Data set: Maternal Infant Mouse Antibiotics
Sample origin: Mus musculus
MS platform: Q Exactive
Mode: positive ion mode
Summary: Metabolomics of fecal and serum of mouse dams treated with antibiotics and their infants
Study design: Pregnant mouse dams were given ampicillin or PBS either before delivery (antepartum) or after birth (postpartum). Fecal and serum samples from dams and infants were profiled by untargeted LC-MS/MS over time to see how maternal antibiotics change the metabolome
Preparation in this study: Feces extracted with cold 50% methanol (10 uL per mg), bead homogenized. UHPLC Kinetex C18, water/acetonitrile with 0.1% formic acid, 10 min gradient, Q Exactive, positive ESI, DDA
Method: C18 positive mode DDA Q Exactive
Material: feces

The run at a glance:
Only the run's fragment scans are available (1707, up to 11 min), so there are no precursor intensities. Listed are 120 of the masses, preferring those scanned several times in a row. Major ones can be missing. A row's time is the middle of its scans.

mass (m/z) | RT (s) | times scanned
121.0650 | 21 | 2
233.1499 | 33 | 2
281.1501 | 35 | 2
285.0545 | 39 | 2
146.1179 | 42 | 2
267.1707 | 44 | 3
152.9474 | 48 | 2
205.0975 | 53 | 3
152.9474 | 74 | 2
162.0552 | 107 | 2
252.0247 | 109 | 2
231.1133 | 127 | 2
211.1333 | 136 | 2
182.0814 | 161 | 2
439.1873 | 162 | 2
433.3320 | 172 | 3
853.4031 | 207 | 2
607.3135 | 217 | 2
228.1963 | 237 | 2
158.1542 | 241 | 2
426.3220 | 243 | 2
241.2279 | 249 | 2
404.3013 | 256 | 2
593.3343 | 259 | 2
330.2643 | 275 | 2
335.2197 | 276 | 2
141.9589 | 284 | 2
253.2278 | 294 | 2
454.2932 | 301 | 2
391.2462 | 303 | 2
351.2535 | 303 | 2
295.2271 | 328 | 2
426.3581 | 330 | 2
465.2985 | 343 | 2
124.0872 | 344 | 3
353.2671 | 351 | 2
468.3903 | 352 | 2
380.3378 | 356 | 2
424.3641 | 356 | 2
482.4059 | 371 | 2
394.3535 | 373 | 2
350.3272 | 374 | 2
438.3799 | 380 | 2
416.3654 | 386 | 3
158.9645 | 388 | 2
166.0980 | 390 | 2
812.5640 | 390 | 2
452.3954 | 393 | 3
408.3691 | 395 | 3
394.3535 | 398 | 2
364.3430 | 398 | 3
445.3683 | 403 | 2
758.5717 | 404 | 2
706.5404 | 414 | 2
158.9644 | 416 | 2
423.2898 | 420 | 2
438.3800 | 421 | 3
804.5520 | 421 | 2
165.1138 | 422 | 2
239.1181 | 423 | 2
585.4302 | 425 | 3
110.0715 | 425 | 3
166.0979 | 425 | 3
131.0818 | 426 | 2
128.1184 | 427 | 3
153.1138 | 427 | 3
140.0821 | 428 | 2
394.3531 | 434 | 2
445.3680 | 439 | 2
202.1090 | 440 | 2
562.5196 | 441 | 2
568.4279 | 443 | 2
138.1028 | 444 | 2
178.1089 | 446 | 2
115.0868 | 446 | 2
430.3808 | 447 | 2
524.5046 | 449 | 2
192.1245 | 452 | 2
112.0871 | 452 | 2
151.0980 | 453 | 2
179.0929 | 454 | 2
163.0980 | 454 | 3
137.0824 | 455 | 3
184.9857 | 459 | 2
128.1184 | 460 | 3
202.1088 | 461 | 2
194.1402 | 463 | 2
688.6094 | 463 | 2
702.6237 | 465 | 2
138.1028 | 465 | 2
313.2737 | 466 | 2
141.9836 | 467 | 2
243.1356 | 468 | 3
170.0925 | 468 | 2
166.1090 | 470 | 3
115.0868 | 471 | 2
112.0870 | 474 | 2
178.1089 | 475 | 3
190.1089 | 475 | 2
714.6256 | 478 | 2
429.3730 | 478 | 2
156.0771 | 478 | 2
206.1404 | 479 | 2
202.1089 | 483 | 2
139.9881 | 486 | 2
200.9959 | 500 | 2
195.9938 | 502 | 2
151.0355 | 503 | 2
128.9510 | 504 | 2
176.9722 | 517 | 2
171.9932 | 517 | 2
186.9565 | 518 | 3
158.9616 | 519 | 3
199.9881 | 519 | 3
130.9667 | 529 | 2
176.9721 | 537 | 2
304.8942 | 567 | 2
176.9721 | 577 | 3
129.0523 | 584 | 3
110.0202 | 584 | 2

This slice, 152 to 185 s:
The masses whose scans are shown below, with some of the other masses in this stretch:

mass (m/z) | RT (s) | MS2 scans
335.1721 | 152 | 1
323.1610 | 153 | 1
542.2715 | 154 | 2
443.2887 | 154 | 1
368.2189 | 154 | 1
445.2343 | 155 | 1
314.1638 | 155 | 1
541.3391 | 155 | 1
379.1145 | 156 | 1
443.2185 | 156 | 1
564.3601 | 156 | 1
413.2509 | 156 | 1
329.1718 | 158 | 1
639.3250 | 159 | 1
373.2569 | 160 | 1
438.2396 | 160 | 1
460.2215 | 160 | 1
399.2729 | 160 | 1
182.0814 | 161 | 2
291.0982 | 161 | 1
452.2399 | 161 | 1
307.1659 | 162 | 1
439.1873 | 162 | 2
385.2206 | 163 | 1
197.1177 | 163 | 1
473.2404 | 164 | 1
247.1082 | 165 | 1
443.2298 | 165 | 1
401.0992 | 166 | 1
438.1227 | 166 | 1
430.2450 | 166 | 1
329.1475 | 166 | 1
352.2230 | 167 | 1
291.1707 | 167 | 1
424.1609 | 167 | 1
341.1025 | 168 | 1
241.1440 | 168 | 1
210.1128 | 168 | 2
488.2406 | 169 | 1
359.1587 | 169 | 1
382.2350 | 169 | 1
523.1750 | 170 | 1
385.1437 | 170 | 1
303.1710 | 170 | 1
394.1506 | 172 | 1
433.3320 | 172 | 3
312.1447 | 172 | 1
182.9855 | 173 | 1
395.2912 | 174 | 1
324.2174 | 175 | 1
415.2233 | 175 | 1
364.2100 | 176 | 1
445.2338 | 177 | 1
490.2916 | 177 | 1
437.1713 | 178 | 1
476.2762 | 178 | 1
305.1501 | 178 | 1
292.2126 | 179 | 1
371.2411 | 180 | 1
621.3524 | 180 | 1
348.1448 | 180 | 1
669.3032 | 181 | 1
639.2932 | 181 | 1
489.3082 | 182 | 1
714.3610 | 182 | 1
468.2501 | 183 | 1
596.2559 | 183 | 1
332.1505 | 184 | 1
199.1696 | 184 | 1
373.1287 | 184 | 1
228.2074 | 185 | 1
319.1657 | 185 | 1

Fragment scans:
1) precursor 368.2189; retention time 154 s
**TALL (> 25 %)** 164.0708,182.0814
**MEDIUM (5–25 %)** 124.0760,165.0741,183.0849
Ion formula probably C18H30N3O5+. Another ion of the same compound would help confirm this.
Fragment ions: m/z 182.0814 C9H12NO3+; m/z 164.0708 C9H10NO2+; m/z 124.0760 C7H10NO+

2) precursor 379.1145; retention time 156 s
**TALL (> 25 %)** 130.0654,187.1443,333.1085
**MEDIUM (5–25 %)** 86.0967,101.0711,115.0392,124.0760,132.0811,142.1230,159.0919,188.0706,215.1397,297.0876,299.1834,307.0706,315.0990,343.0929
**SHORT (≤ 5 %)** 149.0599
Losses from the precursor: CH2O2 to 333.1085, CH2O2 + H2O to 315.0990. Ranked ion formulas (unconfirmed): C17H19N2O8+ 0.84; C18H23N2O3S2+ 0.16. Top candidate: [M+H]+ of C17H18N2O8. Assuming C17H19N2O8+: fragment formulas: 343.0929 C17H15N2O6+, 333.1085 C16H17N2O6+, 315.0990 C16H15N2O5+, 297.0876 C16H13N2O4+, 188.0706 C11H10NO2+, 159.0919 C10H11N2+, 149.0599 C9H9O2+, 132.0811 C9H10N+, 130.0654 C9H8N+, 124.0760 C7H10NO+, 115.0392 C5H7O3+, 101.0711 C4H9N2O+, 86.0967 C5H12N+.

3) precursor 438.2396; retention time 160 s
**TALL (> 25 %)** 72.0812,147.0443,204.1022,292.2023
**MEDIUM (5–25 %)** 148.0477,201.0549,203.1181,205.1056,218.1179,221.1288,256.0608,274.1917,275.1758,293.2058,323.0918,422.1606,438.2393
Level 3: C25H31N3O4 | [M+H]+ | Dicoumaroyl Spermidine or isomer | O=C(C=Cc1ccc(O)cc1)NCCCCNCCCNC(=O)C=Cc1ccc(O)cc1.
Fragment ions: m/z 438.2393 precursor; m/z 292.2023 C16H26N3O2+; m/z 275.1758 C16H23N2O2+; m/z 274.1917 C16H24N3O+; m/z 221.1288 C12H17N2O2+; m/z 204.1022 C12H14NO2+; m/z 203.1181 C12H15N2O+; m/z 147.0443 C9H7O2+; m/z 72.0812 C4H10N+

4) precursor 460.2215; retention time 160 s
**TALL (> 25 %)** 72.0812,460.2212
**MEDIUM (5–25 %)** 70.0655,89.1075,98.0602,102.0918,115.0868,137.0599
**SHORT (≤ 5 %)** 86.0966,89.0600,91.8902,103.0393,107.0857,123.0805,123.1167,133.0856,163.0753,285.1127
Appears at about the same time as scan 3, and together they fit one molecule, C25H31N3O4, as [M+H]+ there and [M+Na]+ here. That would make the ion C25H31N3NaO4+.
Fragment ions: m/z 460.2212 precursor; m/z 285.1127 C17H17O4+; m/z 163.0753 C10H11O2+; m/z 137.0599 C8H9O2+; m/z 123.1167 C9H15+; m/z 123.0805 C8H11O+; m/z 115.0868 C5H11N2O+; m/z 107.0857 C8H11+; m/z 103.0393 C4H7O3+; m/z 102.0918 C5H12NO+; m/z 98.0602 C5H8NO+; m/z 89.1075 C4H13N2+; m/z 86.0966 C5H12N+; m/z 72.0812 C4H10N+; m/z 70.0655 C4H8N+

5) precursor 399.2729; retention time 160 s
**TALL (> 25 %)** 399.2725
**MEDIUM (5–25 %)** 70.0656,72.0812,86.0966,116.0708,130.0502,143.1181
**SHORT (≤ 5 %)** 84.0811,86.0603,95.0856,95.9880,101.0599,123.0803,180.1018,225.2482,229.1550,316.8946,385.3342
By mass alone: 143.1181 C7H15N2O+, 130.0502 C5H8NO3+, 123.0803 C8H11O+, 116.0708 C5H10NO2+, 101.0599 C5H9O2+, 95.0856 C7H11+, 86.0966 C5H12N+, 86.0603 C4H8NO+, 84.0811 C5H10N+, 72.0812 C4H10N+, 70.0656 C4H8N+. Possible markers: 86.0966 (leucine or isoleucine immonium), 84.0811 (lysine or pipecolate immonium), 70.0656 (proline immonium).

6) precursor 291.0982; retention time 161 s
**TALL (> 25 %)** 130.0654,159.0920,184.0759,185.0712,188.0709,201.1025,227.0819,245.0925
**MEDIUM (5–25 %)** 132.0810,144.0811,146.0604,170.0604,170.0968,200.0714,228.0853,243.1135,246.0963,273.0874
[M+H]+ of C14H14N2O5; best candidate, uncertain: Malonyltryptophan, O=C(O)CC(=O)NC(Cc1c[nH]c2ccccc12)C(=O)O. Class: Carboxylic acids and derivatives.
Fragment ions: m/z 273.0874 C14H13N2O4+ loss of H2O; m/z 245.0925 C13H13N2O3+ loss of CH2O2; m/z 227.0819 C13H11N2O2+ loss of CH2O2 + H2O; m/z 201.1025 C12H13N2O+ loss of C2H2O4; m/z 200.0714 C12H10NO2+ loss of C2H5NO3; m/z 188.0709 C11H10NO2+; m/z 185.0712 C11H9N2O+; m/z 184.0759 C12H10NO+; m/z 170.0968 C12H12N+; m/z 170.0604 C11H8NO+; m/z 159.0920 C10H11N2+; m/z 146.0604 C9H8NO+; m/z 144.0811 C10H10N+; m/z 132.0810 C9H10N+; m/z 130.0654 C9H8N+
Candidates for C14H14N2O5 [M+H]+, with the chance of each: 65% Malonyltryptophan, O=C(O)CC(=O)NC(Cc1c[nH]c2ccccc12)C(=O)O; 35% other

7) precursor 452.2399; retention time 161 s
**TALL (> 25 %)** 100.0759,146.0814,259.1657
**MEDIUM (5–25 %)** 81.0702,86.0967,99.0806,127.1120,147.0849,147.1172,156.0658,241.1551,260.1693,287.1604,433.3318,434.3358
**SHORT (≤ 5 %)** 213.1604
Likely formula C22H33N3O7 ([M+H]+, ion C22H34N3O7+). Class: Carboxylic acids and derivatives.
Fragment ions: m/z 287.1604 C13H23N2O5+; m/z 259.1657 C12H23N2O4+; m/z 241.1551 C12H21N2O3+; m/z 213.1604 C11H21N2O2+; m/z 156.0658 C7H10NO3+; m/z 147.1172 C11H15+; m/z 146.0814 C6H12NO3+; m/z 127.1120 C8H15O+; m/z 100.0759 C5H10NO+; m/z 99.0806 C6H11O+; m/z 86.0967 C5H12N+; m/z 81.0702 C6H9+

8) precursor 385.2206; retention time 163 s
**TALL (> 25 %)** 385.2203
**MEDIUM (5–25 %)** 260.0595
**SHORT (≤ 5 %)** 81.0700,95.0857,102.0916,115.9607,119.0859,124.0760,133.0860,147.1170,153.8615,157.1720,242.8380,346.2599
Ion formula probably C18H34NaO7+. Another ion of the same compound would help confirm this.

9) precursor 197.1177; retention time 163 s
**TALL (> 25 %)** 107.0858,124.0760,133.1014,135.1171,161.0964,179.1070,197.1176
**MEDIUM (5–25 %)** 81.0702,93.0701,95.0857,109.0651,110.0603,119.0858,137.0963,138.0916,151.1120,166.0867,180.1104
[M+H]+ of C11H16O3, probably Loliolide, CC1(C)CC(O)CC2(C)OC(=O)C=C12. Class: Benzofurans.
Fragment ions: m/z 197.1176 precursor; m/z 179.1070 C11H15O2+ loss of H2O; m/z 161.0964 C11H13O+ loss of 2 H2O; m/z 151.1120 C10H15O+ loss of CH2O2; m/z 137.0963 C9H13O+ loss of C2H4O2; m/z 135.1171 C10H15+ loss of CH2O3; m/z 133.1014 C10H13+ loss of CH2O2 + H2O; m/z 119.0858 C9H11+ loss of C2H6O3; m/z 109.0651 C7H9O+ loss of C4H8O2; m/z 107.0858 C8H11+ loss of C3H6O3; m/z 95.0857 C7H11+; m/z 93.0701 C7H9+; m/z 81.0702 C6H9+
Candidates for C11H16O3 [M+H]+, with the chance of each: 81% Loliolide, CC1(C)CC(O)CC2(C)OC(=O)C=C12; 19% other

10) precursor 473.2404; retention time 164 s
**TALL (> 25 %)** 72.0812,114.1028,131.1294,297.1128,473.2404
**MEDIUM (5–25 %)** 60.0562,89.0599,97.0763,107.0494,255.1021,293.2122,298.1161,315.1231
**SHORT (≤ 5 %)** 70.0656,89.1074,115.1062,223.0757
Likely formula C24H32N4O6 ([M+H]+, ion C24H33N4O6+). A better scan would help confirm this.
Fragment ions: m/z 473.2404 precursor; m/z 315.1231 C18H19O5+; m/z 297.1128 C18H17O4+; m/z 293.2122 C18H29O3+; m/z 255.1021 C16H15O3+; m/z 223.0757 C15H11O2+; m/z 131.1294 C5H15N4+; m/z 114.1028 C5H12N3+; m/z 107.0494 C7H7O+; m/z 97.0763 C5H9N2+; m/z 89.1074 C4H13N2+; m/z 72.0812 C4H10N+; m/z 70.0656 C4H8N+

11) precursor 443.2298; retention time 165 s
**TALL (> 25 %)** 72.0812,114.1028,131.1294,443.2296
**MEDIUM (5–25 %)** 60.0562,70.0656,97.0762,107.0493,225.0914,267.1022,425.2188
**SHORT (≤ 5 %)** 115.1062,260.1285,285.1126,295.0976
Likely formula C23H30N4O5 ([M+H]+, ion C23H31N4O5+).
Fragment ions: m/z 443.2296 precursor; m/z 425.2188 C23H29N4O4+ loss of H2O; m/z 295.0976 C18H15O4+; m/z 285.1126 C17H17O4+; m/z 267.1022 C17H15O3+; m/z 260.1285 C15H18NO3+; m/z 225.0914 C15H13O2+; m/z 131.1294 C5H15N4+; m/z 114.1028 C5H12N3+; m/z 107.0493 C7H7O+; m/z 97.0762 C5H9N2+; m/z 72.0812 C4H10N+; m/z 70.0656 C4H8N+

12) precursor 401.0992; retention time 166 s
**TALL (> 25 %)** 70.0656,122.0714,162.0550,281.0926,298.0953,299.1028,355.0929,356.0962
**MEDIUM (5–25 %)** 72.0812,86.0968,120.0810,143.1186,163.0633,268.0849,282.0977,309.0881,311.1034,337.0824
Losses from the precursor: CH2O2 to 355.0929, CH2O2 + H2O to 337.0824. Ranked ion formulas (unconfirmed): C19H17N2O8+ 0.81. Top candidate: [M+H]+ of C19H16N2O8. Assuming C19H17N2O8+: fragments: 355.0929 C18H15N2O6+, 337.0824 C18H13N2O5+, 311.1034 C17H15N2O4+, 309.0881 C17H13N2O4+, 299.1028 C16H15N2O4+, 281.0926 C16H13N2O3+, 162.0550 C9H8NO2+, 120.0810 C8H10N+, 70.0656 C4H8N+.

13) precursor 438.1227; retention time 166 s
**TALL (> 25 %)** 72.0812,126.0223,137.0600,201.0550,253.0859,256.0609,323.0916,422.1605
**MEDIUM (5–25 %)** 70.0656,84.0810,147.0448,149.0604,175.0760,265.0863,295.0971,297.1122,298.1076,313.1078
Ranked ion formulas (unconfirmed): C20H24NO8S+ 0.79. Assuming C20H24NO8S+: fragment formulas: 323.0916 C19H15O5+, 313.1078 C18H17O5+, 298.1076 C17H16NO4+, 297.1122 C18H17O4+, 295.0971 C18H15O4+, 265.0863 C17H13O3+, 256.0609 C14H10NO4+, 253.0859 C16H13O3+, 201.0550 C12H9O3+, 175.0760 C11H11O2+, 149.0604 C9H9O2+, 147.0448 C9H7O2+, 137.0600 C8H9O2+.

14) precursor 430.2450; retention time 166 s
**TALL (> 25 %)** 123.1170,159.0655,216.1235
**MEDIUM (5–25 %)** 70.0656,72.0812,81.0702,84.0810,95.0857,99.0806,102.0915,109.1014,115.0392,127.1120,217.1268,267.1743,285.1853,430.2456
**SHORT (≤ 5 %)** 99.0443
Ion formula probably C21H36NO8+.
Fragment ions: m/z 430.2456 precursor; m/z 285.1853 C19H25O2+; m/z 267.1743 C19H23O+; m/z 216.1235 C10H18NO4+; m/z 159.0655 C7H11O4+; m/z 127.1120 C8H15O+; m/z 123.1170 C9H15+; m/z 115.0392 C5H7O3+; m/z 109.1014 C8H13+; m/z 102.0915 C5H12NO+; m/z 99.0806 C6H11O+; m/z 99.0443 C5H7O2+; m/z 95.0857 C7H11+; m/z 84.0810 C5H10N+; m/z 81.0702 C6H9+; m/z 72.0812 C4H10N+; m/z 70.0656 C4H8N+
Candidates for C21H35NO8 [M+H]+, with the chance of each: 14% CC1(C)CC(OC(=O)CCCC(=O)O)CC(C)(C)N1CCOC(=O)CCCC(=O)O (in silico); 86% other

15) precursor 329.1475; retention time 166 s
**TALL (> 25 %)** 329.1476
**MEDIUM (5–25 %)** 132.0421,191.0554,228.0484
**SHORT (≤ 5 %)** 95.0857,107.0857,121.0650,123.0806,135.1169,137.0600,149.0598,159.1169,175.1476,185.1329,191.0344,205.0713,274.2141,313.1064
Ion formula probably C16H22N2NaO4+.
Fragment ions: m/z 329.1476 precursor; m/z 205.0713 C9H12NNaO3+•; m/z 191.0554 C8H10NNaO3+•; m/z 191.0344 C10H7O4+; m/z 185.1329 C14H17+; m/z 175.1476 C13H19+; m/z 159.1169 C12H15+; m/z 149.0598 C9H9O2+; m/z 137.0600 C8H9O2+; m/z 135.1169 C10H15+; m/z 132.0421 C6H7NNaO+; m/z 123.0806 C8H11O+; m/z 121.0650 C8H9O+; m/z 107.0857 C8H11+; m/z 95.0857 C7H11+

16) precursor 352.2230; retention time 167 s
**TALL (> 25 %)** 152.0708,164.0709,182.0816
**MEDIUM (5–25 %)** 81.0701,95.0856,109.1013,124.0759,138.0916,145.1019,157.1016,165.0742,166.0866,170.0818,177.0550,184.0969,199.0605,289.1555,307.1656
Losses from the precursor: C2H7N to 307.1656. By mass alone: 170.0818 C8H12NO3+, 166.0866 C9H12NO2+, 157.1016 C12H13+, 152.0708 C8H10NO2+, 145.1019 C11H13+, 138.0916 C8H12NO+, 124.0759 C7H10NO+, 109.1013 C8H13+, 95.0856 C7H11+, 81.0701 C6H9+. Ranked ion formulas (unconfirmed): C18H30N3O4+ 0.19.

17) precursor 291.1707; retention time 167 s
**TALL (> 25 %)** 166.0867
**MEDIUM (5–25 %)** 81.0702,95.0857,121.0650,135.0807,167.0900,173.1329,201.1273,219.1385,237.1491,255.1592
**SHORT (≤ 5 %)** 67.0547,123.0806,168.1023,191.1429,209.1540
Ion formula probably C16H23N2O3+.
Fragment ions: m/z 237.1491 C14H21O3+ loss of C2H2N2; m/z 219.1385 C14H19O2+ loss of C2H4N2O; m/z 209.1540 C13H21O2+ loss of C3H2N2O; m/z 201.1273 C14H17O+ loss of C2H6N2O2; m/z 191.1429 C13H19O+; m/z 173.1329 C13H17+; m/z 168.1023 C9H14NO2+; m/z 166.0867 C9H12NO2+; m/z 135.0807 C9H11O+; m/z 123.0806 C8H11O+; m/z 121.0650 C8H9O+; m/z 95.0857 C7H11+; m/z 81.0702 C6H9+; m/z 67.0547 C5H7+

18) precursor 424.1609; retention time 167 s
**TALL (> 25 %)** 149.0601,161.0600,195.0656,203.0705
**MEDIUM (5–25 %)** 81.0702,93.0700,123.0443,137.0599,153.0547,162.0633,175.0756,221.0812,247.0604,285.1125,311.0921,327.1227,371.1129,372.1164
Likely formula C20H22O9 ([M+NH4]+, ion C20H26NO9+).
Fragment ions: m/z 371.1129 C20H19O7+ loss of 2 H2O + NH3; m/z 327.1227 C19H19O5+; m/z 311.0921 C18H15O5+; m/z 285.1125 C17H17O4+; m/z 247.0604 C13H11O5+; m/z 221.0812 C12H13O4+; m/z 203.0705 C12H11O3+; m/z 195.0656 C10H11O4+; m/z 175.0756 C11H11O2+; m/z 161.0600 C10H9O2+; m/z 153.0547 C8H9O3+; m/z 149.0601 C9H9O2+; m/z 137.0599 C8H9O2+; m/z 123.0443 C7H7O2+; m/z 93.0700 C7H9+; m/z 81.0702 C6H9+
Candidates for C20H22O9 [M+NH4]+, with the chance of each: 15% COc1cc(C(O)C(Oc2ccc(CCC(=O)O)cc2OC)C(=O)O)ccc1O (in silico); 3% COC(=O)C(c1ccc(O)c(OC)c1)C(CO)Oc1ccc(C(=O)O)cc1OC; 82% other

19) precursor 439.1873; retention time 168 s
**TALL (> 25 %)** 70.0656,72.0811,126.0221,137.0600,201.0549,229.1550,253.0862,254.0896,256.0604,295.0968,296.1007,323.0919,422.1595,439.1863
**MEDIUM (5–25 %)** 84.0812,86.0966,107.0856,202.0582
Ion formula probably C24H27N2O6+. A better scan would help confirm this.
Fragment ions: m/z 439.1863 precursor; m/z 422.1595 C24H24NO6+ loss of NH3; m/z 323.0919 C19H15O5+; m/z 296.1007 C13H16N2O6+•; m/z 295.0968 C18H15O4+; m/z 256.0604 C14H10NO4+; m/z 254.0896 C11H14N2O5+•; m/z 253.0862 C16H13O3+; m/z 201.0549 C12H9O3+; m/z 137.0600 C8H9O2+; m/z 107.0856 C8H11+; m/z 86.0966 C5H12N+; m/z 84.0812 C5H10N+; m/z 72.0811 C4H10N+; m/z 70.0656 C4H8N+

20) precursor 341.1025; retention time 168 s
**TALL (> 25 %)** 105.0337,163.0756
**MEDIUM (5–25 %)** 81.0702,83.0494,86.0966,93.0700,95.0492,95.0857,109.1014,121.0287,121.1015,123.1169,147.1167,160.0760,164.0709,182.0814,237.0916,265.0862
By mass alone: 123.1169 C9H15+, 121.1015 C9H13+, 109.1014 C8H13+, 95.0857 C7H11+, 95.0492 C6H7O+, 93.0700 C7H9+, 86.0966 C5H12N+, 83.0494 C5H7O+, 81.0702 C6H9+.

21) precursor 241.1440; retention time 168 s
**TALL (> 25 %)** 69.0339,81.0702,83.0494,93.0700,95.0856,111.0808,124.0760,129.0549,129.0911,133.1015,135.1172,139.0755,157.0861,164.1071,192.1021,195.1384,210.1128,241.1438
Likely formula C13H20O4 ([M+H]+, ion C13H21O4+).
Fragment ions: m/z 241.1438 precursor; m/z 195.1384 C12H19O2+ loss of CH2O2; m/z 157.0861 C8H13O3+ loss of C5H8O; m/z 139.0755 C8H11O2+; m/z 135.1172 C10H15+; m/z 133.1015 C10H13+; m/z 129.0911 C7H13O2+; m/z 129.0549 C6H9O3+; m/z 111.0808 C7H11O+; m/z 95.0856 C7H11+; m/z 93.0700 C7H9+; m/z 83.0494 C5H7O+; m/z 81.0702 C6H9+; m/z 69.0339 C4H5O+

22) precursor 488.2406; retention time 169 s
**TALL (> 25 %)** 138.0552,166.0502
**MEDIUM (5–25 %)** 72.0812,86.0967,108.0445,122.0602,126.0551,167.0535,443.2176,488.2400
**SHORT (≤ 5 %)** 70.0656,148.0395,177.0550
By mass alone: 138.0552 C7H8NO2+, 126.0551 C6H8NO2+, 122.0602 C7H8NO+, 108.0445 C6H6NO+, 86.0967 C5H12N+, 72.0812 C4H10N+. Ranked ion formulas (unconfirmed): C25H34N3O7+ 0.09.

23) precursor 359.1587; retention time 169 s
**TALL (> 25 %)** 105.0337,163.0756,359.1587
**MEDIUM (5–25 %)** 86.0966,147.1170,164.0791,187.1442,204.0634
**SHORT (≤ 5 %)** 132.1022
Likely formula C17H24N2O5 ([M+Na]+, ion C17H24N2NaO5+). Another ion of the same compound would help confirm this.
Fragment ions: m/z 359.1587 precursor; m/z 204.0634 C9H11NNaO3+; m/z 187.1442 C9H19N2O2+; m/z 163.0756 C10H11O2+; m/z 147.1170 C11H15+; m/z 132.1022 C6H14NO2+; m/z 105.0337 C7H5O+; m/z 86.0966 C5H12N+

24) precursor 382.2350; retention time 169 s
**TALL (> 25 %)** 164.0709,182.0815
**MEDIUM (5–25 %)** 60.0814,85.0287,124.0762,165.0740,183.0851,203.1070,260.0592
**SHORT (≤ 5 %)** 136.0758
By mass alone: 124.0762 C7H10NO+, 85.0287 C4H5O2+, 60.0814 C3H10N+. Possible markers: 85.0287 (the acylcarnitine marker). Ranked ion formulas (unconfirmed): C19H32N3O5+ 0.19.

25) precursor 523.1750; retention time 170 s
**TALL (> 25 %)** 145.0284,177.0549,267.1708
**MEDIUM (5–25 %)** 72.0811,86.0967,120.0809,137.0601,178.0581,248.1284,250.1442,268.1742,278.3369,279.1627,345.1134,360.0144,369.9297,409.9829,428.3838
Likely formula C24H30N2O9S ([M+H]+, ion C24H31N2O9S+).
Fragment ions: m/z 345.1134 C22H17O4+; m/z 267.1708 C14H23N2O3+; m/z 250.1442 C14H20NO3+; m/z 248.1284 C14H18NO3+; m/z 177.0549 C10H9O3+; m/z 145.0284 C9H5O2+; m/z 137.0601 C8H9O2+; m/z 120.0809 C8H10N+; m/z 86.0967 C5H12N+; m/z 72.0811 C4H10N+
Candidates for C24H30N2O9S [M+H]+, with the chance of each: 18% COc1cc(CCC(=O)NCCCCNC(=O)C=Cc2ccc(OS(=O)(=O)O)c(OC)c2)ccc1O (in silico); 82% other

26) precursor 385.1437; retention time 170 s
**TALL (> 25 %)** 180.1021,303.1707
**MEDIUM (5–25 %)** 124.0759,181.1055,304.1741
Ranked ion formulas (unconfirmed): C17H25N2O6S+ 0.70. Top candidate: [M+H]+ of C17H24N2O6S. Assuming C17H25N2O6S+: assigned product ions: 303.1707 C17H23N2O3+, 180.1021 C10H14NO2+, 124.0759 C7H10NO+.

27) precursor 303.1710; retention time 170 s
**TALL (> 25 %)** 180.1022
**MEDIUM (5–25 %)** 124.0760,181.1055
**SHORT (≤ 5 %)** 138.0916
Ion formula probably C17H23N2O3+.
Fragment ions: m/z 180.1022 C10H14NO2+; m/z 138.0916 C8H12NO+; m/z 124.0760 C7H10NO+

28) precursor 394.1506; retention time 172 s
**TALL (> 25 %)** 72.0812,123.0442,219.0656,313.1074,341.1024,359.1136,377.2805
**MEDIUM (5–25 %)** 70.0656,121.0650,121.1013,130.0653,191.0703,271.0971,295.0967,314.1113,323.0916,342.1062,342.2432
Composition C19H24NO8+; not identified further.
Fragment ions: m/z 359.1136 C19H19O7+ loss of H2O + NH3; m/z 341.1024 C19H17O6+ loss of 2 H2O + NH3; m/z 323.0916 C19H15O5+; m/z 313.1074 C18H17O5+; m/z 295.0967 C18H15O4+; m/z 271.0971 C16H15O4+; m/z 219.0656 C12H11O4+; m/z 191.0703 C11H11O3+; m/z 123.0442 C7H7O2+; m/z 121.1013 C9H13+; m/z 121.0650 C8H9O+

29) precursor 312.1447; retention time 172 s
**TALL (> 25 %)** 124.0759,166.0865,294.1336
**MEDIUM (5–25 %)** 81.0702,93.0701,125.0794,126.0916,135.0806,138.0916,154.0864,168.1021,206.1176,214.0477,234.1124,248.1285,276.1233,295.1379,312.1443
Composition C15H22NO6+; not identified further.
Fragment ions: m/z 312.1443 precursor; m/z 294.1336 C15H20NO5+ loss of H2O; m/z 276.1233 C15H18NO4+ loss of 2 H2O; m/z 248.1285 C14H18NO3+ loss of CH2O2 + H2O; m/z 234.1124 C13H16NO3+ loss of C2H6O3; m/z 214.0477 C9H10O6+•; m/z 206.1176 C12H16NO2+; m/z 168.1021 C9H14NO2+; m/z 166.0865 C9H12NO2+; m/z 154.0864 C8H12NO2+; m/z 138.0916 C8H12NO+; m/z 135.0806 C9H11O+; m/z 126.0916 C7H12NO+; m/z 124.0759 C7H10NO+; m/z 93.0701 C7H9+; m/z 81.0702 C6H9+
Candidates for C15H21NO6 [M+H]+, with the chance of each: 13% Domoic acid, CC(=CC=CC(C)C(=O)O)C1CNC(C(=O)O)C1CC(=O)O; 87% other

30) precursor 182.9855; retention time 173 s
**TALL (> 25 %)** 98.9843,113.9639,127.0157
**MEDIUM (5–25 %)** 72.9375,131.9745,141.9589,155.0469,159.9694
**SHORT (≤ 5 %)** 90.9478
Likely inorganic or metal-containing ion.

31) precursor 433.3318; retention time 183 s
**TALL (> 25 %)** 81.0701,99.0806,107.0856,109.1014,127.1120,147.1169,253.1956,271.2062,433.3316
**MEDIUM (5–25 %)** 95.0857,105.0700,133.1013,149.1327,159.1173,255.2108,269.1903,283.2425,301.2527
Precursor ion composition C27H45O4+; no structure assigned.
Fragment ions: m/z 433.3316 precursor; m/z 301.2527 C21H33O+; m/z 283.2425 C21H31+; m/z 271.2062 C19H27O+; m/z 255.2108 C19H27+; m/z 159.1173 C12H15+; m/z 149.1327 C11H17+; m/z 147.1169 C11H15+; m/z 133.1013 C10H13+; m/z 127.1120 C8H15O+; m/z 109.1014 C8H13+; m/z 107.0856 C8H11+; m/z 105.0700 C8H9+; m/z 99.0806 C6H11O+; m/z 95.0857 C7H11+; m/z 81.0701 C6H9+

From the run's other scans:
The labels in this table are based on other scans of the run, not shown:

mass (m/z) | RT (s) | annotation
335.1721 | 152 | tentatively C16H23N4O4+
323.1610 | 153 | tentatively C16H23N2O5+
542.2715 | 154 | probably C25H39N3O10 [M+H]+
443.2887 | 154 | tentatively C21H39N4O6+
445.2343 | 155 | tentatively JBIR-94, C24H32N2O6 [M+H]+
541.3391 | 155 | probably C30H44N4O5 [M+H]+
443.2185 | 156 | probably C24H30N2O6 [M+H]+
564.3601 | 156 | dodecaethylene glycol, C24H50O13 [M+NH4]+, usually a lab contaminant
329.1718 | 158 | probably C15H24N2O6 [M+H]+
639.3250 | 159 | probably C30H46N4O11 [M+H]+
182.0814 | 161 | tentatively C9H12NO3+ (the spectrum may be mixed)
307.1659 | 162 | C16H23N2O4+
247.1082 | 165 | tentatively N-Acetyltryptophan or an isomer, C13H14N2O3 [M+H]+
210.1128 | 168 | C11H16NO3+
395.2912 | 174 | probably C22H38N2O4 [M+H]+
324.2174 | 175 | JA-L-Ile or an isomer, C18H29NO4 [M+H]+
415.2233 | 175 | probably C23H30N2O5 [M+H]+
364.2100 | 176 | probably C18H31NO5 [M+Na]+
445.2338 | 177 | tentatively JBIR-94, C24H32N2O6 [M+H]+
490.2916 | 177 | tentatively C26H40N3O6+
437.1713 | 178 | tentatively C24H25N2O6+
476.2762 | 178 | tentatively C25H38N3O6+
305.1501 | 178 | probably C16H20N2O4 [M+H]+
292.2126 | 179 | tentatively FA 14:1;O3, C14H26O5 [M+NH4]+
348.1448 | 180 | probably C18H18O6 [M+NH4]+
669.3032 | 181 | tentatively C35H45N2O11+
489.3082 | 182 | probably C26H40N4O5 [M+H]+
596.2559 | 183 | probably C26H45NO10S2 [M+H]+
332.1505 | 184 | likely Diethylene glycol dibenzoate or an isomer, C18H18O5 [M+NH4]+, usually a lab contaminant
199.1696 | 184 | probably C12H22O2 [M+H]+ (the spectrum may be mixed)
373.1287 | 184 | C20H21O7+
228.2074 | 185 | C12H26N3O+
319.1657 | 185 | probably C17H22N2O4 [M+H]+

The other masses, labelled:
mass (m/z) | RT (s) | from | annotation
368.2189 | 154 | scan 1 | tentatively C18H30N3O5+
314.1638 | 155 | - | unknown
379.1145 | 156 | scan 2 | unknown
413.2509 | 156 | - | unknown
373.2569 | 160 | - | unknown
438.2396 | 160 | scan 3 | tentatively Dicoumaroyl Spermidine or an isomer, C25H31N3O4 [M+H]+
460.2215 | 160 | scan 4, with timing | probably [M+Na]+ of the molecule that gives 438.2396 (tentatively Dicoumaroyl Spermidine or an isomer)
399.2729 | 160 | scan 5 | unknown
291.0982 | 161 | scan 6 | tentatively Malonyltryptophan, C14H14N2O5 [M+H]+
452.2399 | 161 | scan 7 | probably C22H33N3O7 [M+H]+
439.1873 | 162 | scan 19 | tentatively C24H27N2O6+
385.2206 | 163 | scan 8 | tentatively C18H34NaO7+
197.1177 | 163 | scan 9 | likely Loliolide, C11H16O3 [M+H]+
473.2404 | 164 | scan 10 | probably C24H32N4O6 [M+H]+
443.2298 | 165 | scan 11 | probably C23H30N4O5 [M+H]+
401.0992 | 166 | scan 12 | unknown
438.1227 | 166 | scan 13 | unknown
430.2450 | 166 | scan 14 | tentatively C21H36NO8+
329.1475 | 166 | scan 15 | tentatively C16H22N2NaO4+
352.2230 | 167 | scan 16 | unknown
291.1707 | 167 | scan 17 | tentatively C16H23N2O3+
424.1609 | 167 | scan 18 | probably C20H22O9 [M+NH4]+
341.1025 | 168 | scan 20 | unknown
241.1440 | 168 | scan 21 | probably C13H20O4 [M+H]+
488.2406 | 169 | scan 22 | unknown
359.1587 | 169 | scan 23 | probably C17H24N2O5 [M+Na]+
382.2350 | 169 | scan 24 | unknown
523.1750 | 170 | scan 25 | probably C24H30N2O9S [M+H]+
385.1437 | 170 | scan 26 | unknown
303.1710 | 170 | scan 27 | tentatively C17H23N2O3+
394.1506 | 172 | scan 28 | C19H24NO8+
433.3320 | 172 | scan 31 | C27H45O4+
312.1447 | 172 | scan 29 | C15H22NO6+
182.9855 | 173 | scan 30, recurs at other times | probably an inorganic or metal-containing ion (perhaps background, or a peak's tail)
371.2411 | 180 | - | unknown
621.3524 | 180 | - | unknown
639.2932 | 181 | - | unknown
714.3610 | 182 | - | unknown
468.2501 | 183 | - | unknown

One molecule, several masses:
- At 160 s, 2 masses probably come from one molecule, tentatively Dicoumaroyl Spermidine or an isomer (C25H31N3O4): 438.2396 [M+H]+ and 460.2215 [M+Na]+.